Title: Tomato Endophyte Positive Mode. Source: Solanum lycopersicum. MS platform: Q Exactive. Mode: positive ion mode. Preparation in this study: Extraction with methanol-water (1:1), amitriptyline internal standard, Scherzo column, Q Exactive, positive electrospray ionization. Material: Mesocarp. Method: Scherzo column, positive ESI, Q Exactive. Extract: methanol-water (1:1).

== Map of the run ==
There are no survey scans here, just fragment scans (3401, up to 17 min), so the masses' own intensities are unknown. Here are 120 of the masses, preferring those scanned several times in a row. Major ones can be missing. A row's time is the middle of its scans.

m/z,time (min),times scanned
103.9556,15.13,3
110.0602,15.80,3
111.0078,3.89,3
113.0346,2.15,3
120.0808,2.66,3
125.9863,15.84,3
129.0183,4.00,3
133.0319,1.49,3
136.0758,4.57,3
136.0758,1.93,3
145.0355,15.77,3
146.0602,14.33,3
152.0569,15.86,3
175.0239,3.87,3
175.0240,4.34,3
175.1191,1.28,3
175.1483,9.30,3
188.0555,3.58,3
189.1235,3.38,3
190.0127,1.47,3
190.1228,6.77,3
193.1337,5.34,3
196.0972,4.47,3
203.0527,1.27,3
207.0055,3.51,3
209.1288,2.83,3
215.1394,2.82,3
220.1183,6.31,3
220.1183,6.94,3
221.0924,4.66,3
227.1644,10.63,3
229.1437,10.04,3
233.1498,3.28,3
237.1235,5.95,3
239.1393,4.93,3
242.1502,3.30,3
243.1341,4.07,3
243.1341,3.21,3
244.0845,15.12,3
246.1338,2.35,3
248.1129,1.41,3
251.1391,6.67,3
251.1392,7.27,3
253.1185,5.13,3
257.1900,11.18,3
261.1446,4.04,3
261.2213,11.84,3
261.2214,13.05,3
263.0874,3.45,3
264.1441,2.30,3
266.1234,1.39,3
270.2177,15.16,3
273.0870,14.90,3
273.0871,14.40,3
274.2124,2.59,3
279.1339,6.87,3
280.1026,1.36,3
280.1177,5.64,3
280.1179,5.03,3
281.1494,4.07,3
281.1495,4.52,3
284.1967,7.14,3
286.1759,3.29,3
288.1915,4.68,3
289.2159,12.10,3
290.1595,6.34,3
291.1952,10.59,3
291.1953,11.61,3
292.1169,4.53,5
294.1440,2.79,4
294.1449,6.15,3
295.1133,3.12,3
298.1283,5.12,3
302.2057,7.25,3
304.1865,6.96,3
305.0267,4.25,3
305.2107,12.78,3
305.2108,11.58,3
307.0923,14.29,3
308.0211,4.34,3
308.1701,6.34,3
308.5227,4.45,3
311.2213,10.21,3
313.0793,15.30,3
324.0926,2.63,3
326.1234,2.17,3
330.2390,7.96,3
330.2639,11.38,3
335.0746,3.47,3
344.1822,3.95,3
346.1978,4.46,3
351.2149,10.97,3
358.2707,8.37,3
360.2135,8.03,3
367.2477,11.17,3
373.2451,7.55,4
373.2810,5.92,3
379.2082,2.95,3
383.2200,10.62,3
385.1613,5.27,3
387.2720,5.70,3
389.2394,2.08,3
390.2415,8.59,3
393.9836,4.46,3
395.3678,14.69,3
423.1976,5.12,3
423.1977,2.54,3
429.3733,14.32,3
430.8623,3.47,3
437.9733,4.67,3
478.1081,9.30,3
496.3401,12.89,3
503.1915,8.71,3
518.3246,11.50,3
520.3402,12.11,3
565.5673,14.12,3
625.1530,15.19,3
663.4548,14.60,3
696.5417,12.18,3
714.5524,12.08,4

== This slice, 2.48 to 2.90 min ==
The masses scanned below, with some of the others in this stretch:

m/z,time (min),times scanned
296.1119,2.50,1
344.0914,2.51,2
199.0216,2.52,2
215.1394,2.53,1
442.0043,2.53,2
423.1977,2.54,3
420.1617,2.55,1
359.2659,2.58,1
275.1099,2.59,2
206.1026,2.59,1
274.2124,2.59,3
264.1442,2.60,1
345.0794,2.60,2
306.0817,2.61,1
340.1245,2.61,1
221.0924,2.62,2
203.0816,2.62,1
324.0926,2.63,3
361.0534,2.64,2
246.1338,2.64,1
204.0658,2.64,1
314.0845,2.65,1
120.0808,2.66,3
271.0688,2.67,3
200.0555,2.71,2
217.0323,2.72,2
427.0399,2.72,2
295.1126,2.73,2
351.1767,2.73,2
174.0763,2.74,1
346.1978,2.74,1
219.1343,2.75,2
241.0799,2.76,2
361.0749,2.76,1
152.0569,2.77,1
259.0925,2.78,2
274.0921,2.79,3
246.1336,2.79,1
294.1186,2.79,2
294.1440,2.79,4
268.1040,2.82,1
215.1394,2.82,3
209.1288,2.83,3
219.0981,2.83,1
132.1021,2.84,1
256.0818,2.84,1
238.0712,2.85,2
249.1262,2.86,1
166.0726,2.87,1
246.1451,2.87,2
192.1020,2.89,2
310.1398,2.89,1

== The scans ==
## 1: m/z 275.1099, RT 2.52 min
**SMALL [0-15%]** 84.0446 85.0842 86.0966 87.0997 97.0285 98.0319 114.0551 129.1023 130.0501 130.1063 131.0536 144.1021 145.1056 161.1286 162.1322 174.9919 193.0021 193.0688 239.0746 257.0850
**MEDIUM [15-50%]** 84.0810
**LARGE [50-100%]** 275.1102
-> Fragments with one fitting formula: 144.1021 C7H14NO2+, 130.0501 C5H8NO3+, 129.1023 C6H13N2O+, 114.0551 C5H8NO2+, 97.0285 C5H5O2+, 86.0966 C5H12N+, 84.0810 C5H10N+, 84.0446 C4H6NO+. No confident formula. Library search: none.

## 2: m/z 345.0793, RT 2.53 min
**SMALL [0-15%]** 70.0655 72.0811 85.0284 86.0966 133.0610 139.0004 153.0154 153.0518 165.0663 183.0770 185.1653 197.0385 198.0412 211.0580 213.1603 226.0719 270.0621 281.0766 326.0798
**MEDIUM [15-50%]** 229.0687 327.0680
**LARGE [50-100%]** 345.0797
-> Neutral losses: H2O to 327.0680. Fragments with one fitting formula: 86.0966 C5H12N+, 85.0284 C4H5O2+, 72.0811 C4H10N+, 70.0655 C4H8N+. No confident formula. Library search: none.

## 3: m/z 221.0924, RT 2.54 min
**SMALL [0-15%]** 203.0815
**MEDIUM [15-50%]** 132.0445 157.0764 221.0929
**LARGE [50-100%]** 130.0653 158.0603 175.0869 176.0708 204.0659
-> [M+H]+ of C11H12N2O3; best candidate, uncertain: Oxindolylalanine, NC(CC1C(=O)Nc2ccccc21)C(=O)O.
Ranked candidates for C11H12N2O3 [M+H]+:
- 0.60 Oxindolylalanine, NC(CC1C(=O)Nc2ccccc21)C(=O)O
- 0.04 2-amino-3-(5-hydroxy-1H-indol-4-yl)propanoic acid, NC(Cc1c(O)ccc2[nH]ccc12)C(=O)O
- 0.03 3-(4-oxo-2,3-dihydro-1H-quinazolin-2-yl)propanoic acid, O=C(O)CCC1NC(=O)c2ccccc2N1
- 0.33 none of these
Assigned peaks:
- 221.0929 C11H13N2O3+ (precursor)
- 204.0659 C11H10NO3+
- 203.0815 C11H11N2O2+
- 176.0708 C10H10NO2+
- 175.0869 C10H11N2O+
- 158.0603 C10H8NO+
- 157.0764 C10H9N2+
- 132.0445 C8H6NO+
- 130.0653 C9H8N+

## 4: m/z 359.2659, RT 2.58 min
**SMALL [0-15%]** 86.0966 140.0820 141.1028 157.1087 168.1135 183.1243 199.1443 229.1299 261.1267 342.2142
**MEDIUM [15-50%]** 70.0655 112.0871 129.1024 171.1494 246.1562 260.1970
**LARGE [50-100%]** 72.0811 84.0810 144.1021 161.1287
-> Likely formula C17H34N4O4 ([M+H]+, ion C17H35N4O4+).
Ranked candidates for C17H34N4O4 [M+H]+:
- 0.09 COC(=O)C(CCCCN)NC(=O)C(NC(=O)C(N)C(C)C)C(C)C (in silico)
- 0.05 CNCCCCC(NC(=O)C(NC(=O)C(N)C(C)C)C(C)C)C(=O)O (in silico)
- 0.86 none of these
Assigned peaks:
- 260.1970 C12H26N3O3+
- 229.1299 C9H17N4O3+
- 199.1443 C10H19N2O2+
- 183.1243 C8H15N4O+
- 171.1494 C9H19N2O+
- 168.1135 C8H14N3O+
- 161.1287 C7H17N2O2+
- 157.1087 C6H13N4O+
- 144.1021 C7H14NO2+
- 141.1028 C7H13N2O+
- 140.0820 C6H10N3O+
- 129.1024 C6H13N2O+
- 112.0871 C5H10N3+
- 86.0966 C5H12N+
- 84.0810 C5H10N+
- 72.0811 C4H10N+
- 70.0655 C4H8N+

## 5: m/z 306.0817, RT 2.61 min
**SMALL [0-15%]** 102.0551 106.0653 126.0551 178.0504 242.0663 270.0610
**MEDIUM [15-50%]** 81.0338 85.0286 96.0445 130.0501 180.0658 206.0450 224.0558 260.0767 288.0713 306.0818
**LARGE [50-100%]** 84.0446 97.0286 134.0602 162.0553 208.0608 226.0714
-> Reads as calcium adduct ion (CaC5H20N3O9+).

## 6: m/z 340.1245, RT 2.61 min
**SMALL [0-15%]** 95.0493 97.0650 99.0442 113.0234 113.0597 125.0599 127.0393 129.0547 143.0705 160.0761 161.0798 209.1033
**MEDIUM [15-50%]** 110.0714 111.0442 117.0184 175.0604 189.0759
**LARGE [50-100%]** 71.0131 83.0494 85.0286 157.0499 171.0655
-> Likely formula C12H18O10 ([M+NH4]+, ion C12H22NO10+).
Ranked candidates for C12H18O10 [M+NH4]+:
- 0.17 Lepidimoic acid, CC1OC(O)C(OC2OC(C(=O)O)=CC(O)C2O)C(O)C1O
- 0.03 CC(O)C(O)C(O)C(C=O)OC1OC(C(=O)O)=CC(O)C1O
- 0.80 none of these
Assigned peaks:
- 189.0759 C8H13O5+
- 175.0604 C7H11O5+
- 171.0655 C8H11O4+
- 160.0761 C10H10NO+
- 157.0499 C7H9O4+
- 143.0705 C7H11O3+
- 129.0547 C6H9O3+
- 127.0393 C6H7O3+
- 125.0599 C7H9O2+
- 117.0184 C4H5O4+
- 113.0597 C6H9O2+
- 113.0234 C5H5O3+
- 111.0442 C6H7O2+
- 99.0442 C5H7O2+
- 97.0650 C6H9O+
- 95.0493 C6H7O+
- 85.0286 C4H5O2+
- 83.0494 C5H7O+
- 71.0131 C3H3O2+

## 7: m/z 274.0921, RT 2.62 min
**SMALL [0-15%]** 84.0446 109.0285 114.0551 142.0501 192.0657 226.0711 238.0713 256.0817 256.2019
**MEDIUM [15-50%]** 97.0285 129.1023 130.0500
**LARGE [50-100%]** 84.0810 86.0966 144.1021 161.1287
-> The ion is C11H16NO7+. This scan alone may not settle the call.
Ranked candidates for C11H17NO8 [M+H-H2O]+:
- 0.10 N-Fructosyl pyroglutamate, O=C(O)C1CCC(=O)N1CC1(O)OC(CO)C(O)C1O
- 0.05 O=C(O)C1CCC(=O)N1CC1(O)OCC(O)C(O)C1O
- 0.03 O=C(CN1C(=O)CCC1C(=O)O)C(O)C(O)C(O)CO
- 0.82 none of these
Assigned peaks:
- 256.0817 C11H14NO6+
- 238.0713 C11H12NO5+
- 226.0711 C10H12NO5+
- 192.0657 C10H10NO3+
- 144.1021 C7H14NO2+
- 142.0501 C6H8NO3+
- 130.0500 C5H8NO3+
- 114.0551 C5H8NO2+
- 109.0285 C6H5O2+
- 97.0285 C5H5O2+
- 86.0966 C5H12N+
- 84.0810 C5H10N+
- 84.0446 C4H6NO+

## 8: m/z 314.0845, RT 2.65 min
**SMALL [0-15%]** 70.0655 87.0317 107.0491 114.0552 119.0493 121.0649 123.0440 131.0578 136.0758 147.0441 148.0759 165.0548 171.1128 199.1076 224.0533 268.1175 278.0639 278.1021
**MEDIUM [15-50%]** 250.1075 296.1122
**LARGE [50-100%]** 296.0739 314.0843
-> Neutral losses: H2O to 296.0739. Fragments with one fitting formula: 136.0758 C8H10NO+, 123.0440 C7H7O2+, 121.0649 C8H9O+, 114.0552 C5H8NO2+, 107.0491 C7H7O+, 70.0655 C4H8N+. No confident formula. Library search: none.

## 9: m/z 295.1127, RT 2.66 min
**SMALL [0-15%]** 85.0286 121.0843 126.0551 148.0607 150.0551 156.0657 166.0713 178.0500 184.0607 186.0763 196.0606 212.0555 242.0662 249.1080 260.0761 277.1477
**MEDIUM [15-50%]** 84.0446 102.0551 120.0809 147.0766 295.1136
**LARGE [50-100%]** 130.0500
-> Best ion formula, uncertain: C10H19N2O8+. Likely class: Carboxylic acids and derivatives.
Assigned peaks:
- 295.1136 C10H19N2O8+ (precursor)
- 260.0761 C10H14NO7+
- 249.1080 C9H17N2O6+
- 242.0662 C10H12NO6+
- 212.0555 C9H10NO5+
- 196.0606 C9H10NO4+
- 186.0763 C8H12NO4+
- 184.0607 C8H10NO4+
- 178.0500 C9H8NO3+
- 166.0713 C5H12NO5+
- 156.0657 C7H10NO3+
- 150.0551 C8H8NO2+
- 148.0607 C5H10NO4+
- 147.0766 C5H11N2O3+
- 130.0500 C5H8NO3+
- 126.0551 C6H8NO2+
- 120.0809 C8H10N+
- 102.0551 C4H8NO2+
- 85.0286 C4H5O2+
- 84.0446 C4H6NO+

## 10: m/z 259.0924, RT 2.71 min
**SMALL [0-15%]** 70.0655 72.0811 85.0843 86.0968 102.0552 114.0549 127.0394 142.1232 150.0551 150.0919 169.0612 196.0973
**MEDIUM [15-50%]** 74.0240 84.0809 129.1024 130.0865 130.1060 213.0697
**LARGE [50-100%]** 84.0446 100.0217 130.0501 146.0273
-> The ion is C10H15N2O6+. This scan alone may not settle the call.
Assigned peaks:
- 169.0612 C7H9N2O3+
- 150.0919 C9H12NO+
- 150.0551 C8H8NO2+
- 130.0865 C6H12NO2+
- 130.0501 C5H8NO3+
- 129.1024 C6H13N2O+
- 127.0394 C6H7O3+
- 114.0549 C5H8NO2+
- 102.0552 C4H8NO2+
- 86.0968 C5H12N+
- 84.0809 C5H10N+
- 84.0446 C4H6NO+
- 74.0240 C2H4NO2+
- 72.0811 C4H10N+
- 70.0655 C4H8N+

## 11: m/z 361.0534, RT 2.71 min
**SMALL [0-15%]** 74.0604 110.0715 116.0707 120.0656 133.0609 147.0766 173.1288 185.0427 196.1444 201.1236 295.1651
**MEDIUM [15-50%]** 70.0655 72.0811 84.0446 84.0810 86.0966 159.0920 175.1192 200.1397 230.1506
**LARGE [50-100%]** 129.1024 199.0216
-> Elutes with scan 6, and the two masses fit one molecule, C12H18O10, as [M+NH4]+ there and [M+K]+ here. Without that clue: Fragments with one fitting formula: 159.0920 C10H11N2+, 147.0766 C5H11N2O3+, 129.1024 C6H13N2O+, 120.0656 C4H10NO3+, 116.0707 C5H10NO2+, 110.0715 C5H8N3+, 86.0966 C5H12N+, 84.0810 C5H10N+, 84.0446 C4H6NO+, 74.0604 C3H8NO+, 72.0811 C4H10N+, 70.0655 C4H8N+. Candidate ion formulas, none certain: C9H15N4NaO8P+ 0.12. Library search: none.

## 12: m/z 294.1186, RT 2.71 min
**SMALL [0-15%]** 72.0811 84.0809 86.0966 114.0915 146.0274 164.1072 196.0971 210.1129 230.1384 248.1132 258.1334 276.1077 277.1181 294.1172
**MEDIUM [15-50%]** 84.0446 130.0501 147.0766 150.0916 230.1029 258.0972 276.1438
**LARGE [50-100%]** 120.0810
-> Likely formula C11H19NO8 ([M+H]+, ion C11H20NO8+). Likely class: Carboxylic acids and derivatives.
Ranked candidates for C11H19NO8 [M+H]+:
- 0.12 CC(C)C(NC(=O)C1OC(O)C(O)C(O)C1O)C(=O)O (in silico)
- 0.04 CC(C)C(NC(=O)C(O)C(O)C(O)C(O)C=O)C(=O)O (in silico)
- 0.84 none of these
Assigned peaks:
- 294.1172 C11H20NO8+ (precursor)
- 276.1077 C11H18NO7+
- 258.0972 C11H16NO6+
- 248.1132 C10H18NO6+
- 230.1029 C10H16NO5+
- 196.0971 C10H14NO3+
- 164.1072 C10H14NO+
- 150.0916 C9H12NO+
- 130.0501 C5H8NO3+
- 120.0810 C8H10N+
- 114.0915 C6H12NO+
- 86.0966 C5H12N+
- 84.0809 C5H10N+
- 84.0446 C4H6NO+
- 72.0811 C4H10N+

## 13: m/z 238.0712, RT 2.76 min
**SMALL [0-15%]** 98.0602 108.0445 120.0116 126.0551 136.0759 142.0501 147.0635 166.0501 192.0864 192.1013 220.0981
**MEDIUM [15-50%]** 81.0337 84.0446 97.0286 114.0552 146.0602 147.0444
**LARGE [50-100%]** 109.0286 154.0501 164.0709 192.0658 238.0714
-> The ion is C11H12NO5+. Likely class: Carboxylic acids and derivatives.
Assigned peaks:
- 238.0714 C11H12NO5+ (precursor)
- 192.0658 C10H10NO3+
- 166.0501 C8H8NO3+
- 164.0709 C9H10NO2+
- 154.0501 C7H8NO3+
- 147.0444 C9H7O2+
- 146.0602 C9H8NO+
- 142.0501 C6H8NO3+
- 136.0759 C8H10NO+
- 126.0551 C6H8NO2+
- 114.0552 C5H8NO2+
- 109.0286 C6H5O2+
- 108.0445 C6H6NO+
- 98.0602 C5H8NO+
- 97.0286 C5H5O2+
- 84.0446 C4H6NO+
- 81.0337 C5H5O+

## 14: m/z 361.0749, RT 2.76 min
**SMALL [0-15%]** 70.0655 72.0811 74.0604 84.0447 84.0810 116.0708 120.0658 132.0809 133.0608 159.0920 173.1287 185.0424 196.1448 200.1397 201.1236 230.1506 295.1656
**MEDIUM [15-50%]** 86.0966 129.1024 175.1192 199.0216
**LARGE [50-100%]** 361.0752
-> Neutral losses: C6H10O5 to 199.0216, C6H8O6 to 185.0424. Fragments with one fitting formula: 159.0920 C10H11N2+, 132.0809 C9H10N+, 129.1024 C6H13N2O+, 120.0658 C4H10NO3+, 116.0708 C5H10NO2+, 86.0966 C5H12N+, 84.0810 C5H10N+, 84.0447 C4H6NO+, 74.0604 C3H8NO+, 72.0811 C4H10N+, 70.0655 C4H8N+. No confident formula. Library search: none.

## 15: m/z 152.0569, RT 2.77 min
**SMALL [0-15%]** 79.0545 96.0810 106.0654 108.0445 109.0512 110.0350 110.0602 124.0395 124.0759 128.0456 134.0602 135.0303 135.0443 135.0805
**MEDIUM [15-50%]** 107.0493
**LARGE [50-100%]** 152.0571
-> The ion is C5H6N5O+.

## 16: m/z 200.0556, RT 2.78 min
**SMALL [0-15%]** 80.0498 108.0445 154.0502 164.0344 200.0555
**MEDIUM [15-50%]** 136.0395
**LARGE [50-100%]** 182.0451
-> Likely formula C8H9NO5 ([M+H]+, ion C8H10NO5+).
Ranked candidates for C8H9NO5 [M+H]+:
- 0.14 3-hydroxy-4,5-bis(hydroxymethyl)pyridine-2-carboxylic acid, O=C(O)c1ncc(CO)c(CO)c1O
- 0.86 none of these
Assigned peaks:
- 200.0555 C8H10NO5+ (precursor)
- 182.0451 C8H8NO4+
- 164.0344 C8H6NO3+
- 154.0502 C7H8NO3+
- 136.0395 C7H6NO2+
- 108.0445 C6H6NO+
- 80.0498 C5H6N+

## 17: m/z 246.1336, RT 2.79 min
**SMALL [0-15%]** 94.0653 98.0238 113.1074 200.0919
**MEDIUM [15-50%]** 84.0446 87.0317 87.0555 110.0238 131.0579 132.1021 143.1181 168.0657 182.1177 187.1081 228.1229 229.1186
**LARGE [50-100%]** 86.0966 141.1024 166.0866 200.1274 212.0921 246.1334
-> Best ion formula, uncertain: C11H20NO5+. Likely class: Carboxylic acids and derivatives.
Assigned peaks:
- 246.1334 C11H20NO5+ (precursor)
- 228.1229 C11H18NO4+
- 212.0921 C10H14NO4+
- 200.1274 C10H18NO3+
- 200.0919 C9H14NO4+
- 182.1177 C10H16NO2+
- 168.0657 C8H10NO3+
- 166.0866 C9H12NO2+
- 132.1021 C6H14NO2+
- 110.0238 C5H4NO2+
- 98.0238 C4H4NO2+
- 94.0653 C6H8N+
- 86.0966 C5H12N+
- 84.0446 C4H6NO+

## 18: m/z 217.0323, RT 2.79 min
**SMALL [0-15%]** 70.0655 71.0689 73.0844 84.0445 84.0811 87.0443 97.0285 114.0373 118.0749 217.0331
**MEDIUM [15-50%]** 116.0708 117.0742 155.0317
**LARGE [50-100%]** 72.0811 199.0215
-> Neutral losses: H2O to 199.0215. Fragments with one fitting formula: 87.0443 C4H7O2+. No confident formula. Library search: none.

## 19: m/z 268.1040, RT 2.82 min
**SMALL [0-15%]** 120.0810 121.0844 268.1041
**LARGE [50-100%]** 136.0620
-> Likely formula C10H13N5O4 ([M+H]+, ion C10H14N5O4+).
Ranked candidates for C10H13N5O4 [M+H]+:
- 0.12 2-(6-aminopurin-9-yl)-5-methoxyoxolane-3,4-diol, COC1OC(n2cnc3c(N)ncnc32)C(O)C1O
- 0.09 2-(hydroxymethyl)-5-(2-imino-1H-purin-9-yl)oxolane-3,4-diol, N=c1nc2c(c[nH]1)ncn2C1OC(CO)C(O)C1O
- 0.07 Adenosine, Nc1ncnc2c1ncn2C1OC(CO)C(O)C1O
- 0.72 none of these
Assigned peaks:
- 268.1041 C10H14N5O4+ (precursor)
- 136.0620 C5H6N5+
- 120.0810 C8H10N+

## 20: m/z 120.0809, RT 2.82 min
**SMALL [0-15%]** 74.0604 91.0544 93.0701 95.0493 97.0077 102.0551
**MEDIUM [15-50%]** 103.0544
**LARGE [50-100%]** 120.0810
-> The ion is C8H10N+.
Assigned peaks:
- 120.0810 C8H10N+ (precursor)
- 103.0544 C8H7+
- 93.0701 C7H9+
- 91.0544 C7H7+

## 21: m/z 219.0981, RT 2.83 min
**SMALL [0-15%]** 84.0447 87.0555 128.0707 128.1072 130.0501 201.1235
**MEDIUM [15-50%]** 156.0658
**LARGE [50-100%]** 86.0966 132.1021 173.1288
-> Likely formula C8H14N2O5 ([M+H]+, ion C8H15N2O5+). Likely class: Carboxylic acids and derivatives.
Assigned peaks:
- 156.0658 C7H10NO3+
- 132.1021 C6H14NO2+
- 130.0501 C5H8NO3+
- 128.1072 C7H14NO+
- 128.0707 C6H10NO2+
- 87.0555 C3H7N2O+
- 86.0966 C5H12N+
- 84.0447 C4H6NO+

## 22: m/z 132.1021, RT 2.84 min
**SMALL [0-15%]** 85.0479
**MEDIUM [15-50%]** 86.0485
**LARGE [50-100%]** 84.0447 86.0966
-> Likely formula C6H13NO2 ([M+H]+, ion C6H14NO2+). Likely class: Carboxylic acids and derivatives.
Ranked candidates for C6H13NO2 [M+H]+:
- 0.08 Leucine, CC(C)CC(N)C(=O)O
- 0.06 Isoleucine, CCC(C)C(N)C(=O)O
- 0.86 none of these
Assigned peaks:
- 86.0966 C5H12N+
- 84.0447 C4H6NO+

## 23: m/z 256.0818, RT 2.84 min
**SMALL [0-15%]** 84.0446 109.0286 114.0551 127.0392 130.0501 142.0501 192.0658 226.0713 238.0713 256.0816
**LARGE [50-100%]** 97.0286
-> The ion is C11H14NO6+.
Assigned peaks:
- 256.0816 C11H14NO6+ (precursor)
- 238.0713 C11H12NO5+
- 226.0713 C10H12NO5+
- 192.0658 C10H10NO3+
- 142.0501 C6H8NO3+
- 130.0501 C5H8NO3+
- 127.0392 C6H7O3+
- 114.0551 C5H8NO2+
- 109.0286 C6H5O2+
- 97.0286 C5H5O2+
- 84.0446 C4H6NO+

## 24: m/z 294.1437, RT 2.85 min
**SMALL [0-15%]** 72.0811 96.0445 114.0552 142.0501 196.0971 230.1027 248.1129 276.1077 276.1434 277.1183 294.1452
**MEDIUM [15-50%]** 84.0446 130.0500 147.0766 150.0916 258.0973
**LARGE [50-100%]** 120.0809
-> Tentatively Phe-Gln, NC(=O)CCC(NC(=O)C(N)Cc1ccccc1)C(=O)O or a related isomer (C14H19N3O4, [M+H]+). Likely class: Carboxylic acids and derivatives.
Assigned peaks:
- 294.1452 C14H20N3O4+ (precursor)
- 277.1183 C14H17N2O4+
- 196.0971 C10H14NO3+
- 150.0916 C9H12NO+
- 147.0766 C5H11N2O3+
- 142.0501 C6H8NO3+
- 130.0500 C5H8NO3+
- 120.0809 C8H10N+
- 114.0552 C5H8NO2+
- 96.0445 C5H6NO+
- 84.0446 C4H6NO+
- 72.0811 C4H10N+

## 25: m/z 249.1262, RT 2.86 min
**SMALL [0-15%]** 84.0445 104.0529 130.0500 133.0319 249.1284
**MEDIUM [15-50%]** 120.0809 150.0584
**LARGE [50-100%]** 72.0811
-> Likely formula C10H20N2O3S ([M+H]+, ion C10H21N2O3S+). Likely class: Carboxylic acids and derivatives.
Assigned peaks:
- 249.1284 C10H21N2O3S+ (precursor)
- 150.0584 C5H12NO2S+
- 133.0319 C5H9O2S+
- 130.0500 C5H8NO3+
- 120.0809 C8H10N+
- 104.0529 C4H10NS+
- 84.0445 C4H6NO+
- 72.0811 C4H10N+

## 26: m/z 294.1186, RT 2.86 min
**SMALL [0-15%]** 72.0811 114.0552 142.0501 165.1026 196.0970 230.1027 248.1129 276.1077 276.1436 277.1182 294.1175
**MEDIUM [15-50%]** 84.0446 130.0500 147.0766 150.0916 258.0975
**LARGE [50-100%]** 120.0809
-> Likely formula C11H19NO8 ([M+H]+, ion C11H20NO8+). Likely class: Carboxylic acids and derivatives.
Ranked candidates for C11H19NO8 [M+H]+:
- 0.12 CC(C)C(NC(=O)C1OC(O)C(O)C(O)C1O)C(=O)O (in silico)
- 0.04 CC(C)C(NC(=O)C(O)C(O)C(O)C(O)C=O)C(=O)O (in silico)
- 0.84 none of these
Assigned peaks:
- 294.1175 C11H20NO8+ (precursor)
- 276.1077 C11H18NO7+
- 258.0975 C11H16NO6+
- 248.1129 C10H18NO6+
- 230.1027 C10H16NO5+
- 196.0970 C10H14NO3+
- 150.0916 C9H12NO+
- 142.0501 C6H8NO3+
- 130.0500 C5H8NO3+
- 120.0809 C8H10N+
- 114.0552 C5H8NO2+
- 84.0446 C4H6NO+
- 72.0811 C4H10N+

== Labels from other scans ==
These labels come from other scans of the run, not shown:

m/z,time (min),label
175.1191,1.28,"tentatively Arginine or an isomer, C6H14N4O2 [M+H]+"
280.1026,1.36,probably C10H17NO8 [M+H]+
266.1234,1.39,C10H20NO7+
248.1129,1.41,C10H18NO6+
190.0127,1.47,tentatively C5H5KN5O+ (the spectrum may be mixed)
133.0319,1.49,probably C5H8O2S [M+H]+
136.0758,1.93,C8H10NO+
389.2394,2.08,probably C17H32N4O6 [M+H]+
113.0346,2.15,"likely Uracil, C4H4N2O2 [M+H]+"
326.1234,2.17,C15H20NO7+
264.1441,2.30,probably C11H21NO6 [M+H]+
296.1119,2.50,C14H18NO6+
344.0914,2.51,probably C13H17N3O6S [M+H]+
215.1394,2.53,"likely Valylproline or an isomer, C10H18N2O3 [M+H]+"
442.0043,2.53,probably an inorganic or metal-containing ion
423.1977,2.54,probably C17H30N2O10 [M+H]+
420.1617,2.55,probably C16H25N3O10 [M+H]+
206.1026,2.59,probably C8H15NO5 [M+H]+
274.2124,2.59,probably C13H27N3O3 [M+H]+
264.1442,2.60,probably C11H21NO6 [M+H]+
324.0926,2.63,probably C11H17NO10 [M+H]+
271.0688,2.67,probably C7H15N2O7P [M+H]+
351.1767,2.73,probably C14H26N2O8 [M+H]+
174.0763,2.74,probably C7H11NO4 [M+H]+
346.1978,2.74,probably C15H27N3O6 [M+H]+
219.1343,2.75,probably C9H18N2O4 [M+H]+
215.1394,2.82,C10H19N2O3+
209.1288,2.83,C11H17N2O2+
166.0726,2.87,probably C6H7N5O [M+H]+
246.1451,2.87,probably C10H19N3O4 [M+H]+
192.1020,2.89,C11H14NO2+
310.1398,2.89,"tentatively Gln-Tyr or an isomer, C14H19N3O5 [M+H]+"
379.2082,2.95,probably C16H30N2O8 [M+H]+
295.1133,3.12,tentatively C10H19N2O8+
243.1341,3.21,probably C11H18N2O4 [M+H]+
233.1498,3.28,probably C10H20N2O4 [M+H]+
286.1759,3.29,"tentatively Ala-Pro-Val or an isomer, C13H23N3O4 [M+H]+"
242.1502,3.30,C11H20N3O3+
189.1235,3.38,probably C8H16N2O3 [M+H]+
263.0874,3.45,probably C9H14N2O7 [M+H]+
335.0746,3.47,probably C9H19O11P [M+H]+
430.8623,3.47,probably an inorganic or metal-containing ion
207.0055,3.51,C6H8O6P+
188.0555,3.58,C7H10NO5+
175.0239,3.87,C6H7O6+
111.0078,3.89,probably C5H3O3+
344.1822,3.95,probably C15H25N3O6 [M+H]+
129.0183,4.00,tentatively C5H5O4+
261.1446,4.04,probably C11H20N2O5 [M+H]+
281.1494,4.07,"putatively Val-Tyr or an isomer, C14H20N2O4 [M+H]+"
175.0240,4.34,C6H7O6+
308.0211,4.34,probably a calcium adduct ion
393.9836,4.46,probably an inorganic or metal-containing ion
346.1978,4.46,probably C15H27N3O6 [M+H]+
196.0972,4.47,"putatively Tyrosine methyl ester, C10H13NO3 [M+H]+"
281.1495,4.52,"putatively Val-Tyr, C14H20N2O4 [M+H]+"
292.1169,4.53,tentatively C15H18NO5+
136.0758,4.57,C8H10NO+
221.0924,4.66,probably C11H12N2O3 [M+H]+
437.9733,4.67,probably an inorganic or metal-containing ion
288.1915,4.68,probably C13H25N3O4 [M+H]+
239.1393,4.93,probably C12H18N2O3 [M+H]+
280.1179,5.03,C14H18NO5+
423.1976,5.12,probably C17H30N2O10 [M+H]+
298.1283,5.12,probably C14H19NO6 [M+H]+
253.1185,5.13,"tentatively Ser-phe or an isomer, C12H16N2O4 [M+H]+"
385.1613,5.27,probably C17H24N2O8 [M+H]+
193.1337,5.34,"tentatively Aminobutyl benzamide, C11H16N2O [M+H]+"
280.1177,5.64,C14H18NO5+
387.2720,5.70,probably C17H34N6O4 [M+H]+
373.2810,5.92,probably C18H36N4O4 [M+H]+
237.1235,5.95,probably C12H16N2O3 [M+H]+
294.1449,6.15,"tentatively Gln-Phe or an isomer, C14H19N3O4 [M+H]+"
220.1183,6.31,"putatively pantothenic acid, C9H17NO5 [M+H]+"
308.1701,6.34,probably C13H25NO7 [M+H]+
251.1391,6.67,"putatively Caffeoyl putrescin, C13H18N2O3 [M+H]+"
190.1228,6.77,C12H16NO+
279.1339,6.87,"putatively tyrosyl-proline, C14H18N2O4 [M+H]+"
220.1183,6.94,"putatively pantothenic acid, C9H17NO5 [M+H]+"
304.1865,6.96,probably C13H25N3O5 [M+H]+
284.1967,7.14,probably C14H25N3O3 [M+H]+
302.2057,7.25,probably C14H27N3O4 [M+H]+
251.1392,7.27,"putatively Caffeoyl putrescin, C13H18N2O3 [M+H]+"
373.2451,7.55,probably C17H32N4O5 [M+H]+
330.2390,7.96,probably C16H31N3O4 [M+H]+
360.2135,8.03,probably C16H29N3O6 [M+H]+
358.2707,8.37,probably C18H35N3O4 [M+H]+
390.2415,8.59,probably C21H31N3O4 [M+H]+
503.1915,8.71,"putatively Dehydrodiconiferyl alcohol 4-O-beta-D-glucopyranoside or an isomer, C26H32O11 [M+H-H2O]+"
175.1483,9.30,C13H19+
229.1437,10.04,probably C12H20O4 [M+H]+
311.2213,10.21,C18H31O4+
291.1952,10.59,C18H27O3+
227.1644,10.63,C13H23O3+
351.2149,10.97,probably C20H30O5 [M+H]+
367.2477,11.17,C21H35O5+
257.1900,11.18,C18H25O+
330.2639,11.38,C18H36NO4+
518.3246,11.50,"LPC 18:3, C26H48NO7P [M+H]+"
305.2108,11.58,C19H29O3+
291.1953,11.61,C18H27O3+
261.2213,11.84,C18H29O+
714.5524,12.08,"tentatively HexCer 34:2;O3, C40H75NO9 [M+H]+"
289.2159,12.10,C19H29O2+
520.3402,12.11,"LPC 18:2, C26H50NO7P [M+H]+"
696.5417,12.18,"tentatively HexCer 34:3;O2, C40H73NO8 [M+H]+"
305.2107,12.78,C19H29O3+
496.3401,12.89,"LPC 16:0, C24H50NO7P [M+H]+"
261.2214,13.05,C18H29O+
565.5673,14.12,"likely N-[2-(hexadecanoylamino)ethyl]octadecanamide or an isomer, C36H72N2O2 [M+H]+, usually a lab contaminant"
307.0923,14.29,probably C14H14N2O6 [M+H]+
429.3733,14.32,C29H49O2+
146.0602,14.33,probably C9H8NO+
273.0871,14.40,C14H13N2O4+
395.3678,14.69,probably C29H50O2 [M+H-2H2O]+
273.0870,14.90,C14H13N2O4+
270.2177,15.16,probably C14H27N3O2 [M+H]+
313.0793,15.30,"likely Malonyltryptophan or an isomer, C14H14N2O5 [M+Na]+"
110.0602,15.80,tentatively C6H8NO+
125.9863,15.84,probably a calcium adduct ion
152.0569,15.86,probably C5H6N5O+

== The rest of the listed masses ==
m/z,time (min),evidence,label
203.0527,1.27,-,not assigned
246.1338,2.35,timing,probably [M+H-H2O]+ of the molecule that gives 264.1441 (C11H21NO6)
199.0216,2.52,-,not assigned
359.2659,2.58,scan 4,probably C17H34N4O4 [M+H]+
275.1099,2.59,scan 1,not assigned
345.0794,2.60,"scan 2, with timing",probably [M+Na]+ of the molecule that gives 340.1245 (C12H18O10)
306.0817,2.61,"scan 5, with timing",probably [M+H-H2O]+ of the molecule that gives 324.0926 (C11H17NO10)
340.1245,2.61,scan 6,probably C12H18O10 [M+NH4]+
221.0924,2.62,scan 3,"tentatively Oxindolylalanine, C11H12N2O3 [M+H]+"
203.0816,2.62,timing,probably [M+H-H2O]+ of the molecule that gives 221.0924 (tentatively Oxindolylalanine)
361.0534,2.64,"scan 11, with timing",probably [M+K]+ of the molecule that gives 340.1245 (C12H18O10)
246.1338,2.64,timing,probably [M+H-H2O]+ of the molecule that gives 264.1442 (C11H21NO6)
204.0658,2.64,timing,probably [M+H-NH3]+ of the molecule that gives 221.0924 (tentatively Oxindolylalanine)
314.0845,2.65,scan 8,not assigned
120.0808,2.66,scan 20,C8H10N+
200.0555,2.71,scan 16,probably C8H9NO5 [M+H]+
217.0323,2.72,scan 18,not assigned
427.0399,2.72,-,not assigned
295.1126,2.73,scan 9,tentatively C10H19N2O8+
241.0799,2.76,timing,probably [M+Na]+ of the molecule that gives 219.0981 (C8H14N2O5)
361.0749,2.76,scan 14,not assigned
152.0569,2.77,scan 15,probably C5H6N5O+
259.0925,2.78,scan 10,probably C10H15N2O6+
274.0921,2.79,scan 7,probably C11H16NO7+
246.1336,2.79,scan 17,tentatively C11H20NO5+
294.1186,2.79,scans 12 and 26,probably C11H19NO8 [M+H]+
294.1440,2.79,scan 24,"tentatively Phe-Gln or an isomer, C14H19N3O4 [M+H]+"
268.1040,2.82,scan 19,probably C10H13N5O4 [M+H]+
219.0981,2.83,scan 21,probably C8H14N2O5 [M+H]+
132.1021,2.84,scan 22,probably C6H13NO2 [M+H]+
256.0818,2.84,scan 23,C11H14NO6+
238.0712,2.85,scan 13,C11H12NO5+
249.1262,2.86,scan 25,probably C10H20N2O3S [M+H]+
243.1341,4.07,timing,probably [M+H-H2O]+ of the molecule that gives 261.1446 (C11H20N2O5)
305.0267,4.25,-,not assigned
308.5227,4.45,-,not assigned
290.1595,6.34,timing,probably [M+H-H2O]+ of the molecule that gives 308.1701 (C13H25NO7)
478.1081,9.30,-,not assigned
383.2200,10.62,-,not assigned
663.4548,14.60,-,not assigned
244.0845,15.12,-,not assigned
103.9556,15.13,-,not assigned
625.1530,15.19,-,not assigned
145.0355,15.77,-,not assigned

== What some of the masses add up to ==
- At 2.30 min, 2 masses probably come from one molecule, C11H21NO6: 264.1441 [M+H]+ and 246.1338 [M+H-H2O]+.
- At 2.60 min, 2 masses probably come from one molecule, C11H21NO6: 264.1442 [M+H]+ and 246.1338 [M+H-H2O]+.
- At 2.61 min, 3 masses probably come from one molecule, C12H18O10: 340.1245 [M+NH4]+, 345.0794 [M+Na]+ and 361.0534 [M+K]+.
- At 2.62 min, 3 masses probably come from one molecule, tentatively Oxindolylalanine (C11H12N2O3): 221.0924 [M+H]+, 203.0816 [M+H-H2O]+ and 204.0658 [M+H-NH3]+.
- At 2.63 min, 2 masses probably come from one molecule, C11H17NO10: 324.0926 [M+H]+ and 306.0817 [M+H-H2O]+.
- At 2.83 min, 2 masses probably come from one molecule, C8H14N2O5: 219.0981 [M+H]+ and 241.0799 [M+Na]+.
- At 4.04 min, 2 masses probably come from one molecule, C11H20N2O5: 261.1446 [M+H]+ and 243.1341 [M+H-H2O]+.
- At 6.34 min, 2 masses probably come from one molecule, C13H25NO7: 308.1701 [M+H]+ and 290.1595 [M+H-H2O]+.